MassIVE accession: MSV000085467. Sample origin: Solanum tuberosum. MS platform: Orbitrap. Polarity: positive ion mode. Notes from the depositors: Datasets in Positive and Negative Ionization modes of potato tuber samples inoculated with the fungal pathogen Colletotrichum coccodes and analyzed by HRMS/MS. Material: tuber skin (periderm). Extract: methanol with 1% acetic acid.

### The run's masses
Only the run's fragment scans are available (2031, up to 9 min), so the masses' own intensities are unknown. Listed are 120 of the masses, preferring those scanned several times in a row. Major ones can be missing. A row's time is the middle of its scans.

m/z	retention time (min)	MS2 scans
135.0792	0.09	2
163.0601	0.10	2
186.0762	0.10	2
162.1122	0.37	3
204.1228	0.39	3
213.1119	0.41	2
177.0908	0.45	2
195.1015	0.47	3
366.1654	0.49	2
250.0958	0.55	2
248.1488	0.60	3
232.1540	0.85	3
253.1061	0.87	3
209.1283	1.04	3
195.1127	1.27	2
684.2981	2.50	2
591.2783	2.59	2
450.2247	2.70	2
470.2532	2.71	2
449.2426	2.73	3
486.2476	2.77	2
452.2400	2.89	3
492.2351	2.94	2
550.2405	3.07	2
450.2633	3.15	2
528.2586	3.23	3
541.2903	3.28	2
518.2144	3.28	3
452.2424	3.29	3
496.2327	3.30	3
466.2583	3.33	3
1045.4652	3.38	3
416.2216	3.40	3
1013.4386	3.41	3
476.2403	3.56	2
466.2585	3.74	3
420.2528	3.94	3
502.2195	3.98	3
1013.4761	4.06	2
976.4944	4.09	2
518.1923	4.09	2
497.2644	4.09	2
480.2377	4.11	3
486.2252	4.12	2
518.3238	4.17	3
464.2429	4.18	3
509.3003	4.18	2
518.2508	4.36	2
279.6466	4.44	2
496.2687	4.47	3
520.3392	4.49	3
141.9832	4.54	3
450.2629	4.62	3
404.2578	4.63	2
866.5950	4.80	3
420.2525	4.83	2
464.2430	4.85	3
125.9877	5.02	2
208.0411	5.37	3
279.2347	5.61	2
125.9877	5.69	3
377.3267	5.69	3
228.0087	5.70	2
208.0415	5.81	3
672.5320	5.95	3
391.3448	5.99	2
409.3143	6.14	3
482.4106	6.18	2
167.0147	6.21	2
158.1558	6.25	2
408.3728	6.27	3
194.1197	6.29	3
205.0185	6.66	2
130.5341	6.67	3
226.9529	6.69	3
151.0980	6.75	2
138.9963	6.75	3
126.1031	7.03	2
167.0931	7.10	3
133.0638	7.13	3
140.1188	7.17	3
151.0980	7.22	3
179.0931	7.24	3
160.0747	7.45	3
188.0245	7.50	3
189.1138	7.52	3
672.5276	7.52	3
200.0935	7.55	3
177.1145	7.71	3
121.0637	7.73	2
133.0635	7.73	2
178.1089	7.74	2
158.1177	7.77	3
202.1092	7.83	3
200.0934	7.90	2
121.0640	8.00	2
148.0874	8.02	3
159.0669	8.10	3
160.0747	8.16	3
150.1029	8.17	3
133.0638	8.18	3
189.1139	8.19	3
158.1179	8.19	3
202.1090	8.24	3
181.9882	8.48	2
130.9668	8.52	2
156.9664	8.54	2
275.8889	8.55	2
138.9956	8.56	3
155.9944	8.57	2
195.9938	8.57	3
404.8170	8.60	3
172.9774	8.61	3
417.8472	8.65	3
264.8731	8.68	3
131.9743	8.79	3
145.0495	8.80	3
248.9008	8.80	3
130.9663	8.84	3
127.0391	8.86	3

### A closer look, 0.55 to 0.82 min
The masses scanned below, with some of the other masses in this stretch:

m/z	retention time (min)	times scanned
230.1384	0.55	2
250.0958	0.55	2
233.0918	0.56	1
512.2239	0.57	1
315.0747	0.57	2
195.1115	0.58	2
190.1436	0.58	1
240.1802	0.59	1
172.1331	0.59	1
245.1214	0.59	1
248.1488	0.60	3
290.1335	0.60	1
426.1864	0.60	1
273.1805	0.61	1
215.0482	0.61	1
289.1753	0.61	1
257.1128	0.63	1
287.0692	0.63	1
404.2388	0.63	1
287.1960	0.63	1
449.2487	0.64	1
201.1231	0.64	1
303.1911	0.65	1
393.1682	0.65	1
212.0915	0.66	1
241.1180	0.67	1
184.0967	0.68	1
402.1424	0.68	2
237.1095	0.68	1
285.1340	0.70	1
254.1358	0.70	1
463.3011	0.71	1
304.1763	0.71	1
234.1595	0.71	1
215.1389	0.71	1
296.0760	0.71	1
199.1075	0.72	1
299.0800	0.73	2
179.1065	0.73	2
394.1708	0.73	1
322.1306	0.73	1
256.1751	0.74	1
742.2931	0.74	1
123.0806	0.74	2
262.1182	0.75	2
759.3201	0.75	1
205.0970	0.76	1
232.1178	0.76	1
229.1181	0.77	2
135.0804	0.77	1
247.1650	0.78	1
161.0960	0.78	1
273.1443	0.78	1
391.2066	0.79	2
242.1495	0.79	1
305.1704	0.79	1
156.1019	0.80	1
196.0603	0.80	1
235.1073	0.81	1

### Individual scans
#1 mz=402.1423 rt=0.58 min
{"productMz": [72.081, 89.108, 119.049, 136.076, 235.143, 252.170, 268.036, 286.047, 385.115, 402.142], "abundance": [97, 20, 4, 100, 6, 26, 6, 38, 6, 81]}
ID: Ion formula probably C18H25KN3O5+. Confidence 0.51.
Assigned peaks:
- 402.142 = C18H25KN3O5+ (precursor)
- 385.115 = C18H22KN2O5+ (loss of NH3)
- 136.076 = C8H10NO+
- 119.049 = C8H7O+
- 89.108 = C4H13N2+
- 72.081 = C4H10N+

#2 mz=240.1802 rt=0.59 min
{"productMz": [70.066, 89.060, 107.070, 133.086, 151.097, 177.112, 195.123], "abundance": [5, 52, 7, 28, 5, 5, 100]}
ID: Likely 3,6,9,12-Tetraoxatetradecan-1-ol, CCOCCOCCOCCOCCO (C10H22O5, [M+NH4]+). Confidence 0.72. Likely class: Organooxygen compounds.
Assigned peaks:
- 195.123 = C8H19O5+ (loss of C2H7N)
- 177.112 = C8H17O4+
- 151.097 = C6H15O4+ (*OCCOCCOCCO)
- 107.070 = C4H11O3+ (*OCCOCCO)
- 89.060 = C4H9O2+
Candidates for C10H22O5 [M+NH4]+, with the chance of each:
- 3,6,9,12-Tetraoxatetradecan-1-ol, CCOCCOCCOCCOCCO (0.72)
- none of these (0.28)

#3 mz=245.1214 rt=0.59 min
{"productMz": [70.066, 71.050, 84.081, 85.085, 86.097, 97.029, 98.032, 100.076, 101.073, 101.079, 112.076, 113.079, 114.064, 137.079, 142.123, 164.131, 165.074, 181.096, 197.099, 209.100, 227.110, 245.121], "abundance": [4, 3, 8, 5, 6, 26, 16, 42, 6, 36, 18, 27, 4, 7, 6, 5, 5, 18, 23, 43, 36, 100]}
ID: Neutral losses: C5H8O4 to 113.079. Low-mass fragments fit 97.029 C5H5O2+, 71.050 C4H7O+.

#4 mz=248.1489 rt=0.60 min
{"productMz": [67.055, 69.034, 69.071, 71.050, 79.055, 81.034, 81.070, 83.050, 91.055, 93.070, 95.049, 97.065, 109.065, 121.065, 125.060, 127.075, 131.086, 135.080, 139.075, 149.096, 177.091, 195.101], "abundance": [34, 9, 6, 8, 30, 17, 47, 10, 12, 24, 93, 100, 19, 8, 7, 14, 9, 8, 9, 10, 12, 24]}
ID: C11H22NO5+; most likely C11H18O5 as [M+NH4]+. No structure assigned. Confidence 0.97.
Assigned peaks:
- 195.101 = C11H15O3+ (loss of 2 H2O + NH3)
- 177.091 = C11H13O2+
- 149.096 = C10H13O+
- 139.075 = C8H11O2+
- 135.080 = C9H11O+
- 131.086 = C10H11+
- 127.075 = C7H11O2+ (loss of C4H11NO3)
- 125.060 = C7H9O2+
- 121.065 = C8H9O+
- 109.065 = C7H9O+
- 97.065 = C6H9O+ (loss of C5H13NO4)
- 95.049 = C6H7O+
- 93.070 = C7H9+
- 91.055 = C7H7+
- 83.050 = C5H7O+ (loss of C6H15NO4)
- 81.070 = C6H9+ (loss of C5H13NO5)
- 81.034 = C5H5O+
- 79.055 = C6H7+
- 71.050 = C4H7O+ (loss of C7H15NO4)
- 69.071 = C5H9+ (loss of C6H13NO5)
- 69.034 = C4H5O+ (loss of C7H17NO4)
- 67.055 = C5H7+ (loss of C6H15NO5)

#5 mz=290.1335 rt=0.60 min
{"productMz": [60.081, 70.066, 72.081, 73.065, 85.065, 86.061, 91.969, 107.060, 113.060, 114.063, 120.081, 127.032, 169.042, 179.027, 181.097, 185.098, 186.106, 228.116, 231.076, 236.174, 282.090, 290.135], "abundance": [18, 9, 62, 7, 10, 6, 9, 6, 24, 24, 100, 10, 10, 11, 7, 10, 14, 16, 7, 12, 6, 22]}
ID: Low-mass fragments fit 120.081 C8H10N+, 113.060 C6H9O2+, 107.060 C6H7N2+, 86.061 C4H8NO+, 85.065 C5H9O+, 73.065 C4H9O+, 72.081 C4H10N+, 70.066 C4H8N+, 60.081 C3H10N+.

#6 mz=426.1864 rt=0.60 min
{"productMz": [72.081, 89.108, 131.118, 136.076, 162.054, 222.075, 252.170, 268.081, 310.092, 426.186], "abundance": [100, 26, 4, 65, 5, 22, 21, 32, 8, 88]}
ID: Low-mass fragments fit 89.108 C4H13N2+, 72.081 C4H10N+.

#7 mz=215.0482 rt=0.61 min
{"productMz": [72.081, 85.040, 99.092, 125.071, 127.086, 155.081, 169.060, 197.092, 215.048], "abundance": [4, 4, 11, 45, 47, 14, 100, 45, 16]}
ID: Ion formula probably C8H11N2O3S+. Confidence 0.90.
Assigned peaks:
- 215.048 = C8H11N2O3S+ (precursor)
- 169.060 = C7H9N2O3+ (loss of CH2S)
- 155.081 = C7H11N2O2+ (loss of COS)
- 127.086 = C6H11N2O+ (loss of C2O2S)
- 125.071 = C6H9N2O+ (loss of C2H2O2S)
- 99.092 = C5H11N2+ (loss of C3O3S)
- 85.040 = C3H5N2O+ (loss of C5H6O2S)

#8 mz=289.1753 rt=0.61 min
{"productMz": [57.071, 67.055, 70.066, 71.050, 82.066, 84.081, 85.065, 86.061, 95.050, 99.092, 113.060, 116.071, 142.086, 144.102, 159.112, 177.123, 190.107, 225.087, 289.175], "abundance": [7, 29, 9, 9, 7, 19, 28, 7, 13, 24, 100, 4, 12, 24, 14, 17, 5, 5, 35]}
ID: C13H25N2O5+; most likely C13H24N2O5 as [M+H]+. No structure assigned. Confidence 0.88.
Assigned peaks:
- 289.175 = C13H25N2O5+ (precursor)
- 177.123 = C7H17N2O3+ (loss of C6H8O2)
- 159.112 = C7H15N2O2+ (loss of C6H10O3)
- 144.102 = C7H14NO2+ (loss of C6H11NO3)
- 142.086 = C7H12NO2+ (loss of C6H13NO3)
- 116.071 = C5H10NO2+ (loss of C8H15NO3)
- 113.060 = C6H9O2+ (loss of C7H16N2O3)
- 99.092 = C5H11N2+ (loss of C8H14O5)
- 95.050 = C6H7O+ (loss of C7H18N2O4)
- 86.061 = C4H8NO+
- 85.065 = C5H9O+
- 84.081 = C5H10N+
- 82.066 = C5H8N+
- 71.050 = C4H7O+
- 70.066 = C4H8N+
- 67.055 = C5H7+
- 57.071 = C4H9+
Candidates for C13H24N2O5 [M+H]+, with the chance of each:
- CNC(CCCN(O)C(=O)C=C(C)CCO)C(=O)OC (in silico) (0.22)
- none of these (0.78)

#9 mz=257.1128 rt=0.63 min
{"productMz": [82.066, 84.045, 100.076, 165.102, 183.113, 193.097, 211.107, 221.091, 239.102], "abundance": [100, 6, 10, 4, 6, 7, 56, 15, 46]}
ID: C11H17N2O5+; most likely C11H16N2O5 as [M+H]+. No structure assigned.

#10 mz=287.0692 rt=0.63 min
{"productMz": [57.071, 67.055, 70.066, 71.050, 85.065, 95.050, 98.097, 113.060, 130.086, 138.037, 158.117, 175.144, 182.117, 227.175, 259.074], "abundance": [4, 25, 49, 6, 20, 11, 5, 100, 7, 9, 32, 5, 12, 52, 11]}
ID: Neutral losses: CO to 259.074. Low-mass fragments fit 113.060 C6H9O2+, 95.050 C6H7O+, 85.065 C5H9O+, 71.050 C4H7O+, 70.066 C4H8N+, 67.055 C5H7+.

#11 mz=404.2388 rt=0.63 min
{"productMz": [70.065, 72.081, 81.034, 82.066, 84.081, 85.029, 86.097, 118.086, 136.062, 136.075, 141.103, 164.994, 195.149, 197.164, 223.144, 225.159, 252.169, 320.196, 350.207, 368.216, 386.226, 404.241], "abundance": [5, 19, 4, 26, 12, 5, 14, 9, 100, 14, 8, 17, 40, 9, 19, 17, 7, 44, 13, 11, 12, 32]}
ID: Ion formula probably C18H34N3O7+. This ion alone may not settle the call. Confidence 0.57.
Assigned peaks:
- 404.241 = C18H34N3O7+ (precursor)
- 350.207 = C18H28N3O4+ (loss of 3 H2O)
- 223.144 = C12H19N2O2+ (loss of C6H15NO5)
- 197.164 = C11H21N2O+
- 195.149 = C11H19N2O+
- 141.103 = C7H13N2O+
- 136.075 = C8H10NO+
- 136.062 = C4H10NO4+
- 118.086 = C5H12NO2+
- 86.097 = C5H12N+
- 85.029 = C4H5O2+
- 84.081 = C5H10N+
- 82.066 = C5H8N+
- 81.034 = C5H5O+
- 72.081 = C4H10N+
- 70.065 = C4H8N+

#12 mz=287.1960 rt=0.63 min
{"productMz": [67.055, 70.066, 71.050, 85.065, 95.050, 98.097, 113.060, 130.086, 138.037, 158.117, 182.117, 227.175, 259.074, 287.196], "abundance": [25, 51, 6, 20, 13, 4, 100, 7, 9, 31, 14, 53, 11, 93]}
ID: Ion formula probably C14H27N2O4+. Confidence 0.82.
Assigned peaks:
- 287.196 = C14H27N2O4+ (precursor)
- 182.117 = C10H16NO2+ (loss of C4H11NO2)
- 158.117 = C8H16NO2+ (loss of C6H11NO2)
- 130.086 = C6H12NO2+ (loss of C8H15NO2)
- 113.060 = C6H9O2+ (loss of C8H18N2O2)
- 98.097 = C6H12N+ (loss of C8H15NO4)
- 95.050 = C6H7O+ (loss of C8H20N2O3)
- 85.065 = C5H9O+
- 71.050 = C4H7O+
- 70.066 = C4H8N+
- 67.055 = C5H7+

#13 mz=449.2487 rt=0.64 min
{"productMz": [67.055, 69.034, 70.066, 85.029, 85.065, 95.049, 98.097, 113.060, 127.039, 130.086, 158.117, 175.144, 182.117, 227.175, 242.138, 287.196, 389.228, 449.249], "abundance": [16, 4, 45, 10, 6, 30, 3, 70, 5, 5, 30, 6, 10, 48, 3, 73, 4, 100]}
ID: Neutral losses: C6H10O5 to 287.196. Low-mass fragments fit 113.060 C6H9O2+, 95.049 C6H7O+, 85.065 C5H9O+, 85.029 C4H5O2+, 70.066 C4H8N+, 69.034 C4H5O+, 67.055 C5H7+.

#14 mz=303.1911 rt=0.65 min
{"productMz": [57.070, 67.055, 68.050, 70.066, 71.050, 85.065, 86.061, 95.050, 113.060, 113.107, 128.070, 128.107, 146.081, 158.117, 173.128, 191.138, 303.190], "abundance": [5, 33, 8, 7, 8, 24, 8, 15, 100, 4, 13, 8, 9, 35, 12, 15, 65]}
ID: Low-mass fragments fit 146.081 C6H12NO3+, 113.060 C6H9O2+, 95.050 C6H7O+, 86.061 C4H8NO+, 85.065 C5H9O+, 71.050 C4H7O+, 70.066 C4H8N+, 68.050 C4H6N+, 67.055 C5H7+, 57.070 C4H9+.

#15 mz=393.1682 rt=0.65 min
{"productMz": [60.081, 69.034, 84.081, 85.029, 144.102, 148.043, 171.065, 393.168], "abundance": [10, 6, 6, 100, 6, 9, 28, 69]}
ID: C16H29N2O7S+; most likely C16H28N2O7S as [M+H]+. No structure assigned. Confidence 0.81. Likely class: Carboxylic acids and derivatives.
Assigned peaks:
- 393.168 = C16H29N2O7S+ (precursor)
- 171.065 = C8H11O4+
- 148.043 = C5H10NO2S+
- 144.102 = C7H14NO2+
- 85.029 = C4H5O2+
- 84.081 = C5H10N+
- 69.034 = C4H5O+
- 60.081 = C3H10N+
Candidates for C16H28N2O7S [M+H]+, with the chance of each:
- CC(=O)NC(CSC(C)CC(=O)OC(CC(=O)[O-])C[N+](C)(C)C)C(=O)O (in silico) (0.15)
- CC(=O)NC(CSCC(C)C(=O)OC(CC(=O)[O-])C[N+](C)(C)C)C(=O)O (in silico) (0.04)
- none of these (0.81)

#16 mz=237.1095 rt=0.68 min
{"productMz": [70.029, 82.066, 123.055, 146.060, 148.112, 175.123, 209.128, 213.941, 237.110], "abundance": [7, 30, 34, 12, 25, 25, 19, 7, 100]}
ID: Ion formula C11H18NaO4+; adduct and structure open. This ion alone may not settle the call. Some main peaks are unassigned, so the spectrum may be mixed.

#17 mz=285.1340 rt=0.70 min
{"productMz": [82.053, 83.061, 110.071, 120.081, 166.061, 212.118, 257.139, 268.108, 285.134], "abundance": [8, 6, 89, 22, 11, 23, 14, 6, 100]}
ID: [M+H]+ of C15H16N4O2; probably CYCLO(-HIS-PHE), O=C1NC(Cc2cnc[nH]2)C(=O)NC1Cc1ccccc1 or a near isomer. Confidence 0.71. Likely class: Carboxylic acids and derivatives.
Assigned peaks:
- 285.134 = C15H17N4O2+ (precursor)
- 268.108 = C15H14N3O2+ (loss of NH3)
- 257.139 = C14H17N4O+ (loss of CO)
- 212.118 = C13H14N3+ (loss of C2H3NO2)
- 166.061 = C7H8N3O2+ (loss of C8H9N)
- 120.081 = C8H10N+ (loss of C7H7N3O2)
- 110.071 = C5H8N3+ (loss of C10H9NO2)
- 83.061 = C4H7N2+

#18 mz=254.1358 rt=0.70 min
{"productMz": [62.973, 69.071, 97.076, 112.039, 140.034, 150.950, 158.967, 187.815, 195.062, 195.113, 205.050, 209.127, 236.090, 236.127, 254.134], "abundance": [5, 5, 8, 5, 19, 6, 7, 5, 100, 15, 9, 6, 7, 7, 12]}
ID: Ion formula probably C11H21NNaO4+. Confidence 0.58.
Assigned peaks:
- 254.134 = C11H21NNaO4+ (precursor)
- 236.127 = C11H19NNaO3+ (loss of H2O)
- 195.062 = C8H12NaO4+ (loss of C3H9N)
- 112.039 = C5H6NO2+
- 69.071 = C5H9+ (loss of C6H12NNaO4)

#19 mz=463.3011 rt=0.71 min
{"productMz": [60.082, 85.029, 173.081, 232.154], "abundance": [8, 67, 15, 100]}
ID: Ion formula C22H43N2O8+; adduct and structure open.

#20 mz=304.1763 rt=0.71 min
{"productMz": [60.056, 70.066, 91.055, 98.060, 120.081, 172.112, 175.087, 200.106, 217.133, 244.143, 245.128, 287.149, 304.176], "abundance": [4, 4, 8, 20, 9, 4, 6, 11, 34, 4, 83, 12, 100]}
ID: [M+H]+ of C15H21N5O2; probably N=C(N)NCCCC1NC(=O)C(Cc2ccccc2)NC1=O or a near isomer. Confidence 0.74. Likely class: Carboxylic acids and derivatives.
Assigned peaks:
- 304.176 = C15H22N5O2+ (precursor)
- 217.133 = C11H15N5+•
- 200.106 = C11H12N4+•
- 175.087 = C10H11N2O+ (loss of C5H11N3O)
- 172.112 = C12H14N+ (loss of C3H8N4O2)
- 120.081 = C8H10N+ (loss of C7H12N4O2)
- 98.060 = C5H8NO+
- 91.055 = C7H7+
- 70.066 = C4H8N+

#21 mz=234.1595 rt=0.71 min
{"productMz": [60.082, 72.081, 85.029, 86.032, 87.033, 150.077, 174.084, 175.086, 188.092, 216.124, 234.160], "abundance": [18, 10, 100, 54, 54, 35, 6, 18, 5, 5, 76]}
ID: Neutral losses: C3H9N to 175.086. Low-mass fragments fit 72.081 C4H10N+.

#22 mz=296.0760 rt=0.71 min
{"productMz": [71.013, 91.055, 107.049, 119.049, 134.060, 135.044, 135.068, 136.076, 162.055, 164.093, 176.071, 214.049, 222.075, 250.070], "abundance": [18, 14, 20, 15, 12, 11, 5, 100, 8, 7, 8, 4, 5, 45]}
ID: [M+H]+ of C13H13NO7; best candidate, uncertain: O=C(O)C(Cc1ccc(O)cc1)NC(=O)C1OC1C(=O)O. Confidence 0.58.
Assigned peaks:
- 214.049 = C12H8NO3+
- 176.071 = C10H10NO2+ (loss of C3H4O5)
- 162.055 = C9H8NO2+ (loss of C4H6O5)
- 136.076 = C8H10NO+ (loss of C5H4O6)
- 135.044 = C8H7O2+ (loss of C5H7NO5)
- 134.060 = C8H8NO+ (loss of C5H6O6)
- 119.049 = C8H7O+ (loss of C5H7NO6)
- 107.049 = C7H7O+ (loss of C6H7NO6)
- 91.055 = C7H7+
- 71.013 = C3H3O2+
Candidates for C13H13NO7 [M+H]+, with the chance of each:
- O=C(O)C(Cc1ccc(O)cc1)NC(=O)C1OC1C(=O)O (0.58)
- none of these (0.42)

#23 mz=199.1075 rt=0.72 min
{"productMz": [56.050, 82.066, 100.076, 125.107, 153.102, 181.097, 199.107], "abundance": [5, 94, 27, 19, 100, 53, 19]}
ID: C9H15N2O3+; most likely C9H14N2O3 as [M+H]+. No structure assigned. Confidence 0.84. Likely class: Carboxylic acids and derivatives.
Assigned peaks:
- 199.107 = C9H15N2O3+ (precursor)
- 181.097 = C9H13N2O2+ (loss of H2O)
- 153.102 = C8H13N2O+ (loss of CH2O2)
- 125.107 = C7H13N2+ (loss of C2H2O3)
- 100.076 = C5H10NO+ (loss of C4H5NO2)
- 82.066 = C5H8N+ (loss of C4H7NO3)
- 56.050 = C3H6N+ (loss of C6H9NO3)
Candidates for C9H14N2O3 [M+H]+, with the chance of each:
- CC1NC(=O)C2CCCC(O)N2C1=O (in silico) (0.06)
- CC1NC(=O)C2CC(O)CCN2C1=O (in silico) (0.04)
- none of these (0.90)

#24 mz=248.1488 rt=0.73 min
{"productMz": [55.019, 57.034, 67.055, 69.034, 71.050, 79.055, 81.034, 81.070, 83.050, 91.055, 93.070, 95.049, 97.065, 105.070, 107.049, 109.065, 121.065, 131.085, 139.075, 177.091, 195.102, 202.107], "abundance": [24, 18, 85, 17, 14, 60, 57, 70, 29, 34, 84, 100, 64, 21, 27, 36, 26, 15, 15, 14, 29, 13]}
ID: C11H22NO5+; most likely C11H18O5 as [M+NH4]+. No structure assigned. Confidence 0.97.
Assigned peaks:
- 195.102 = C11H15O3+ (loss of 2 H2O + NH3)
- 177.091 = C11H13O2+
- 131.085 = C10H11+
- 121.065 = C8H9O+
- 109.065 = C7H9O+
- 107.049 = C7H7O+
- 105.070 = C8H9+
- 97.065 = C6H9O+ (loss of C5H13NO4)
- 95.049 = C6H7O+
- 93.070 = C7H9+
- 91.055 = C7H7+
- 83.050 = C5H7O+ (loss of C6H15NO4)
- 81.070 = C6H9+ (loss of C5H13NO5)
- 81.034 = C5H5O+
- 79.055 = C6H7+
- 71.050 = C4H7O+ (loss of C7H15NO4)
- 69.034 = C4H5O+ (loss of C7H17NO4)
- 67.055 = C5H7+ (loss of C6H15NO5)
- 57.034 = C3H5O+ (loss of C8H17NO4)
- 55.019 = C3H3O+ (loss of C8H19NO4)

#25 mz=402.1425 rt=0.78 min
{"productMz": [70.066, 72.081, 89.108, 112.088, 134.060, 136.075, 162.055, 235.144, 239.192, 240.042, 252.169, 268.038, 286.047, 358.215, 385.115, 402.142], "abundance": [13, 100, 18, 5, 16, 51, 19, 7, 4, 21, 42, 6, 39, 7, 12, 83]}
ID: Ion formula probably C18H25KN3O5+. Confidence 0.51.
Assigned peaks:
- 402.142 = C18H25KN3O5+ (precursor)
- 286.047 = C13H13KNO4+ (loss of C5H12N2O)
- 268.038 = C13H11KNO3+ (loss of C5H14N2O2)
- 235.144 = C13H19N2O2+ (loss of C5H6KNO3)
- 162.055 = C9H8NO2+
- 136.075 = C8H10NO+
- 134.060 = C8H8NO+
- 112.088 = C5H10N3+
- 89.108 = C4H13N2+
- 72.081 = C4H10N+
- 70.066 = C4H8N+

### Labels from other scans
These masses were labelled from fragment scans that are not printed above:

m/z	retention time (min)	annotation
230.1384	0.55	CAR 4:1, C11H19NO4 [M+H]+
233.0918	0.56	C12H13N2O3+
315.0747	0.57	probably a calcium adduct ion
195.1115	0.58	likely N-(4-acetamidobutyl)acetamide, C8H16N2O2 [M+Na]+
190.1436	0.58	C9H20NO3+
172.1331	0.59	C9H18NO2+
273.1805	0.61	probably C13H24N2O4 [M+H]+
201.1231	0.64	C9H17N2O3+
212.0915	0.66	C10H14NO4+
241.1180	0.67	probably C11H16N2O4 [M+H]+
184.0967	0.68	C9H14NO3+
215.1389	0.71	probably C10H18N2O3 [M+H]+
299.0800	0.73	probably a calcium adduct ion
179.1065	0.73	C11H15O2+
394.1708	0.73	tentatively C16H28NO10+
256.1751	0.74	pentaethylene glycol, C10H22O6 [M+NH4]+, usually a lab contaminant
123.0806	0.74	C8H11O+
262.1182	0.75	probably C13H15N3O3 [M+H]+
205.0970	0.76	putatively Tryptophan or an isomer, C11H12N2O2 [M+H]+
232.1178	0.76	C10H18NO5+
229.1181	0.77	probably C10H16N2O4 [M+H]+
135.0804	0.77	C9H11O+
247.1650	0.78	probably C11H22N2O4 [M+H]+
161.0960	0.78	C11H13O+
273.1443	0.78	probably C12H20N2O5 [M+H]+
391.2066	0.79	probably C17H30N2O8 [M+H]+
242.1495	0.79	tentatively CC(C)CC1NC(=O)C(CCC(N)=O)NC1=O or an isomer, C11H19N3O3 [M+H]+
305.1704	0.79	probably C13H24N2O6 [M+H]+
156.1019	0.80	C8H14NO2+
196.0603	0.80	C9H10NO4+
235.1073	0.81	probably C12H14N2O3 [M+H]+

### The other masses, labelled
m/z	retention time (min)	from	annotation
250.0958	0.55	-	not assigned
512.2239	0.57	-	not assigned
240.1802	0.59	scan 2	likely 3,6,9,12-Tetraoxatetradecan-1-ol, C10H22O5 [M+NH4]+, usually a lab contaminant
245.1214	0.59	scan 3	not assigned
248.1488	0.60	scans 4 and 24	probably C11H18O5 [M+NH4]+
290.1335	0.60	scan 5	not assigned
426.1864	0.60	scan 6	not assigned
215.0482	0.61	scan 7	tentatively C8H11N2O3S+
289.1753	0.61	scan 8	probably C13H24N2O5 [M+H]+
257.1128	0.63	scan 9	probably C11H16N2O5 [M+H]+
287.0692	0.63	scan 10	not assigned
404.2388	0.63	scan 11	tentatively C18H34N3O7+
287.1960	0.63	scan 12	tentatively C14H27N2O4+
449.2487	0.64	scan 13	not assigned
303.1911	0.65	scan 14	not assigned
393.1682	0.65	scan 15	probably C16H28N2O7S [M+H]+
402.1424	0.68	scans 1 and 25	tentatively C18H25KN3O5+
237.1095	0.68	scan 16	probably C11H18NaO4+ (the spectrum may be mixed)
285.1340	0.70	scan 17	likely CYCLO(-HIS-PHE) or an isomer, C15H16N4O2 [M+H]+
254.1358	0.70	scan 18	tentatively C11H21NNaO4+
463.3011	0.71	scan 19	probably C22H43N2O8+
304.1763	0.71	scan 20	likely N=C(N)NCCCC1NC(=O)C(Cc2ccccc2)NC1=O or an isomer, C15H21N5O2 [M+H]+
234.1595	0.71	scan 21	not assigned
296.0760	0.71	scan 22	tentatively O=C(O)C(Cc1ccc(O)cc1)NC(=O)C1OC1C(=O)O, C13H13NO7 [M+H]+
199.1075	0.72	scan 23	probably C9H14N2O3 [M+H]+
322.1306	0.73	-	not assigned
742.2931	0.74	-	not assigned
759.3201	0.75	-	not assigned